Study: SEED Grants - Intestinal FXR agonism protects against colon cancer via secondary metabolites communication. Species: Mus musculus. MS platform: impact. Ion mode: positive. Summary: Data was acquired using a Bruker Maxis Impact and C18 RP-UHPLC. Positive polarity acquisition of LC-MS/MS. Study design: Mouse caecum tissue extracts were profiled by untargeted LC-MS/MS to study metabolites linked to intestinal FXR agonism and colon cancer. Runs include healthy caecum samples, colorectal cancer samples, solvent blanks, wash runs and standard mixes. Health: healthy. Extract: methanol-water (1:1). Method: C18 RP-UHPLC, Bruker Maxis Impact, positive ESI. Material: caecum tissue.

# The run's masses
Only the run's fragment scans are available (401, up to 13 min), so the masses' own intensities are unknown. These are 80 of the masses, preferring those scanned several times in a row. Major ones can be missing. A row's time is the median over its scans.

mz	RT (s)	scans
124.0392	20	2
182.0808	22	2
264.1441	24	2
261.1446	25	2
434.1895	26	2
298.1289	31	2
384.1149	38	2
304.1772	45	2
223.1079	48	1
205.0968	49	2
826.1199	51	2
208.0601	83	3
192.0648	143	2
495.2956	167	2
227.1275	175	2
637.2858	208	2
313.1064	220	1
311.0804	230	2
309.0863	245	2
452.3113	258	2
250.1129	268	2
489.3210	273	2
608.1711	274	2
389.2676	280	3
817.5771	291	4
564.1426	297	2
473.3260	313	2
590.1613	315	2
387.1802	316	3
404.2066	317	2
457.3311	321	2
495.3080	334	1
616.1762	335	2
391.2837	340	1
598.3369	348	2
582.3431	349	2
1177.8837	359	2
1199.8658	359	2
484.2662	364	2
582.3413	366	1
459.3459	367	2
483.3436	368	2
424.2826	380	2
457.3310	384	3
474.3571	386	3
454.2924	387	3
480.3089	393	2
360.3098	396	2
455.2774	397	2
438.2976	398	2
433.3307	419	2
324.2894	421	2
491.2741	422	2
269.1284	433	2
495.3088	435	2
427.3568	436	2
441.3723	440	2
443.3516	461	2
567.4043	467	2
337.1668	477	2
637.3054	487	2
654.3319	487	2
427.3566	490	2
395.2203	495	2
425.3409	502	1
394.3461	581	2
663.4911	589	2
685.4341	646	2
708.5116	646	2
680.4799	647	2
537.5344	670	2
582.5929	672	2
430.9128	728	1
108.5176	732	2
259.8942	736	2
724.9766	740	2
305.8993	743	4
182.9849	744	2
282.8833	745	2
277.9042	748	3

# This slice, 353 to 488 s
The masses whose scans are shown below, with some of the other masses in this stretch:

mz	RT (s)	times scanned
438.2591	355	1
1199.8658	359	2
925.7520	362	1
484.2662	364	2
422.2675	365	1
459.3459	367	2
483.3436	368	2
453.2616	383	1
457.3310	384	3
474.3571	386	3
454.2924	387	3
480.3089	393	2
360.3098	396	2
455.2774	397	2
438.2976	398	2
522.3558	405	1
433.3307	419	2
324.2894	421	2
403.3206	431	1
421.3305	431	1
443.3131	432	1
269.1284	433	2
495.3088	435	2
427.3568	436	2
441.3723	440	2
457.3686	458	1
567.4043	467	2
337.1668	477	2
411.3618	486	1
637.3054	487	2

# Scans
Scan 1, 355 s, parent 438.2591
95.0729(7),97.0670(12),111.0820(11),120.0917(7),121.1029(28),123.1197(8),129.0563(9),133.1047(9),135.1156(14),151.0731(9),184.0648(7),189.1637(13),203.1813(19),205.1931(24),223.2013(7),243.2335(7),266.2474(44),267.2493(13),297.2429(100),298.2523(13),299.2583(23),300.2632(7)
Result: Level 3: LPE 15:1 | C20H40NO7P | [M+H]+. The chain is known only by its carbons and double bonds.
Assigned peaks:
189.1637 C14H21+
266.2474 C17H32NO+
297.2429 C18H33O3+
299.2583 C18H35O3+

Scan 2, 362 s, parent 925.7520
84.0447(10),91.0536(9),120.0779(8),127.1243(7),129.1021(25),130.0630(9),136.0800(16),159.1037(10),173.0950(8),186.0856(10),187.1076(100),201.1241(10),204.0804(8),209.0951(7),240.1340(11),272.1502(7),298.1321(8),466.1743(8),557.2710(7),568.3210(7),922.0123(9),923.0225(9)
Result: Low-mass fragments fit 129.1021 C6H13N2O+, 91.0536 C7H7+, 84.0447 C4H6NO+. No confident formula. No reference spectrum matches.

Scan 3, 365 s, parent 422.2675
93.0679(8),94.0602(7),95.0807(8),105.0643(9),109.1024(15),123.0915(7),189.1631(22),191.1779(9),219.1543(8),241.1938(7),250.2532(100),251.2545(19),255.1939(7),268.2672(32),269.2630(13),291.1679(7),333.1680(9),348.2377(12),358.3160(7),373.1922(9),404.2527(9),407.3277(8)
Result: Tentative composition C20H41NO6P+. A better scan would help confirm this. (p = 0.83).
Assigned peaks:
189.1631 C14H21+
250.2532 C17H32N+

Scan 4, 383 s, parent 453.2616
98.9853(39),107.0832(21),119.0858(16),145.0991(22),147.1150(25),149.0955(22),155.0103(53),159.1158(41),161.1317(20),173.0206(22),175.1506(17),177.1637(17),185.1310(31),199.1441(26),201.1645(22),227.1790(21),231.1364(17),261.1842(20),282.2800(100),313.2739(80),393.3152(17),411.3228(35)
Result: Low-mass fragments fit 161.1317 C12H17+, 119.0858 C9H11+. No confident formula. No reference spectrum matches.

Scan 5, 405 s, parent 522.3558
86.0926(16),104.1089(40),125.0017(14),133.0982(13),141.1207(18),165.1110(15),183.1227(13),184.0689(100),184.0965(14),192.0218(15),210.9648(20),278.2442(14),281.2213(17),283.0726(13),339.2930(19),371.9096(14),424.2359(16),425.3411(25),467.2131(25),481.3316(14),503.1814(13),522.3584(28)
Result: Tentative composition C26H53NO7P+.

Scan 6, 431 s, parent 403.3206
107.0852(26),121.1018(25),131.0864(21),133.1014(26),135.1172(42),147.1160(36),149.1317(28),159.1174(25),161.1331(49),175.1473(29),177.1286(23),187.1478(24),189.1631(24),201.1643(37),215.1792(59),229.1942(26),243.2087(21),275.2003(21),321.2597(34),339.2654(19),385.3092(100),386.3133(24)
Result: Composition C26H43O3+; not identified further. (p = 1.00). Class: Steroids and steroid derivatives.
Assigned peaks:
107.0852 C8H11+
121.1018 C9H13+
133.1014 C10H13+
135.1172 C10H15+
147.1160 C11H15+
149.1317 C11H17+
159.1174 C12H15+
161.1331 C12H17+
175.1473 C13H19+
187.1478 C14H19+
189.1631 C14H21+
201.1643 C15H21+
215.1792 C16H23+
229.1942 C17H25+
275.2003 C18H27O2+
385.3092 C26H41O2+ (H2O lost)
Candidates for C26H44O4 [M+H-H2O]+, with the chance of each:
CCOC(=O)CCC(C)C1CCC2C3C(O)CC4CC(O)CCC4(C)C3CCC12C 0.10
CCOC(=O)CCC(C)C1CCC2C3CC(O)C4CC(O)CCC4(C)C3CCC12C 0.06
CCOC(=O)CCC(C)C1CCC2C3CCC4CC(O)CCC4(C)C3CC(O)C12C 0.04
something else 0.80

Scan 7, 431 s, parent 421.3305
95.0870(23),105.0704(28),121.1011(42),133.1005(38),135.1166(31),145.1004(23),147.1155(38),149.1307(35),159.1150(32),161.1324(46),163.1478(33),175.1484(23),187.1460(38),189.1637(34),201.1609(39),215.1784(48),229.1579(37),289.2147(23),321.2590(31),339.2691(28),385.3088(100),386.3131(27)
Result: Tentatively CCOC(=O)CCC(C)C1CCC2C3CCC4CC(O)CCC4(C)C3CC(O)C12C or a related isomer (C26H44O4, [M+H]+). (p = 0.64). Class: Steroids and steroid derivatives.
Assigned peaks:
105.0704 C8H9+
121.1011 C9H13+
133.1005 C10H13+
135.1166 C10H15+
145.1004 C11H13+
161.1324 C12H17+
163.1478 C12H19+
175.1484 C13H19+
189.1637 C14H21+
215.1784 C16H23+
229.1579 C16H21O+
289.2147 C19H29O2+
339.2691 C24H35O+
385.3088 C26H41O2+ (2 H2O lost)
Candidates for C26H44O4 [M+H]+, with the chance of each:
CCOC(=O)CCC(C)C1CCC2C3CCC4CC(O)CCC4(C)C3CC(O)C12C 0.19
CCOC(=O)CCC(C)C1CCC2C3CC(O)C4CC(O)CCC4(C)C3CCC12C 0.06
CCOC(=O)CCC(C)C1CCC2C3C(O)CC4CC(O)CCC4(C)C3CCC12C 0.05
something else 0.70

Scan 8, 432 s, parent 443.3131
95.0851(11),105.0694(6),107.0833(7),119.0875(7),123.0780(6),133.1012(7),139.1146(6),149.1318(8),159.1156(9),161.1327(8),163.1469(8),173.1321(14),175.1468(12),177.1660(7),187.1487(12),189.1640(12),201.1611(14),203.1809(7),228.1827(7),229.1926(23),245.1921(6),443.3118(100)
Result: Appears at about the same time as scan 7, and together they fit one molecule, C26H44O4, as [M+H]+ there and [M+Na]+ here. So this ion is probably C26H44NaO4+.
Assigned peaks:
95.0851 C7H11+
105.0694 C8H9+
123.0780 C6H12NaO+
133.1012 C10H13+
149.1318 C11H17+
161.1327 C12H17+
173.1321 C13H17+
187.1487 C14H19+
189.1640 C14H21+
443.3118 C26H44NaO4+ (precursor)
Candidates for C26H44O4 [M+Na]+, with the chance of each:
Obeticholic acid, CCC1C(O)C2C3CCC(C(C)CCC(=O)O)C3(C)CCC2C2(C)CCC(O)CC12 0.11
Dihomoursodeoxycholic acid, CC(CCCCC(=O)O)C1CCC2C3C(O)CC4CC(O)CCC4(C)C3CCC12C 0.03
something else 0.86

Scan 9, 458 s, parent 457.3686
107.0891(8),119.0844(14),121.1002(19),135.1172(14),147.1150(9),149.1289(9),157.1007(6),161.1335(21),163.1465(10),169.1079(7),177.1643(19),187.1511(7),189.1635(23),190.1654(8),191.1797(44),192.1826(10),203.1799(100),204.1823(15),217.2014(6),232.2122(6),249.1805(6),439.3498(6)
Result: Low-mass fragments fit 169.1079 C7H13N4O+, 157.1007 C12H13+, 135.1172 C10H15+. Ranked ion formulas (unconfirmed): C30H49O3+ 0.22. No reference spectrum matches.

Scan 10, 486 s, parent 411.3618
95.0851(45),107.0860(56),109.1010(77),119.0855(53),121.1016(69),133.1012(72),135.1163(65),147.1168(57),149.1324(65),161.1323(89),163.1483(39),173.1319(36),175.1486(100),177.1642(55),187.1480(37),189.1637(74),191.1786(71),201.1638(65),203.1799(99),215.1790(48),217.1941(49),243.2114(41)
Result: Likely formula C29H46O ([M+H]+, ion C29H47O+). (p = 0.84). Class: Prenol lipids.
Assigned peaks:
95.0851 C7H11+
107.0860 C8H11+
109.1010 C8H13+
119.0855 C9H11+
121.1016 C9H13+
133.1012 C10H13+
135.1163 C10H15+
147.1168 C11H15+
149.1324 C11H17+
161.1323 C12H17+
163.1483 C12H19+
173.1319 C13H17+
175.1486 C13H19+
177.1642 C13H21+
187.1480 C14H19+
189.1637 C14H21+
191.1786 C14H23+
201.1638 C15H21+
203.1799 C15H23+
215.1790 C16H23+
217.1941 C16H25+
243.2114 C18H27+
Candidates for C29H46O [M+H]+, with the chance of each:
CC1(C)CCC2CCC3(C)C(=CCC4C5(C)CCC(=O)C(C)(C)C5CCC43C)C2C1 0.29
CC1CCC2(C)CCC3(C)C(=CCC4C5(C)CCC(=O)C(C)C5CCC43C)C2C1C 0.03
something else 0.68

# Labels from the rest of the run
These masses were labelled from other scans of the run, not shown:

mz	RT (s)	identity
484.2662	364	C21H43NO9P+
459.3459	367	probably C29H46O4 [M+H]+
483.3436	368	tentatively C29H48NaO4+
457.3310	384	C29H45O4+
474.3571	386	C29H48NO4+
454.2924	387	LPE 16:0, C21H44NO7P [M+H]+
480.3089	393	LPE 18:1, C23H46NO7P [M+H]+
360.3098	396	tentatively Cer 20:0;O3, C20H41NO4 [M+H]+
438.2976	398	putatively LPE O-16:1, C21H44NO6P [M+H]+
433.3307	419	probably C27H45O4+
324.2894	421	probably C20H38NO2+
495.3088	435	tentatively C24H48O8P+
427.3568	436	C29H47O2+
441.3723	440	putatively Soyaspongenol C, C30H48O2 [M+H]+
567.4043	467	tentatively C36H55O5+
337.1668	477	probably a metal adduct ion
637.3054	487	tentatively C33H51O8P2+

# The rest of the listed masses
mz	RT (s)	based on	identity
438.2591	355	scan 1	LPE 15:1, C20H40NO7P [M+H]+
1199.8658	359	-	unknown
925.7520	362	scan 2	unknown
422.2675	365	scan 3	tentatively C20H41NO6P+
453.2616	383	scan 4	unknown
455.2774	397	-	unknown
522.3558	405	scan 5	tentatively C26H53NO7P+
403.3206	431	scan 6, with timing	probably [M+H-H2O]+ of the molecule that gives 421.3305 (C26H44O4)
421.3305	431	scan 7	tentatively CCOC(=O)CCC(C)C1CCC2C3CCC4CC(O)CCC4(C)C3CC(O)C12C or an isomer, C26H44O4 [M+H]+
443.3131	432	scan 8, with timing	probably [M+Na]+ of the molecule that gives 421.3305 (C26H44O4)
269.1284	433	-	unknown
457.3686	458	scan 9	unknown
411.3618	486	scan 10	probably C29H46O [M+H]+

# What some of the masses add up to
- At 431 s, 3 masses probably come from one molecule, tentatively CCOC(=O)CCC(C)C1CCC2C3CCC4CC(O)CCC4(C)C3CC(O)C12C or an isomer (C26H44O4): 421.3305 [M+H]+, 443.3131 [M+Na]+ and 403.3206 [M+H-H2O]+.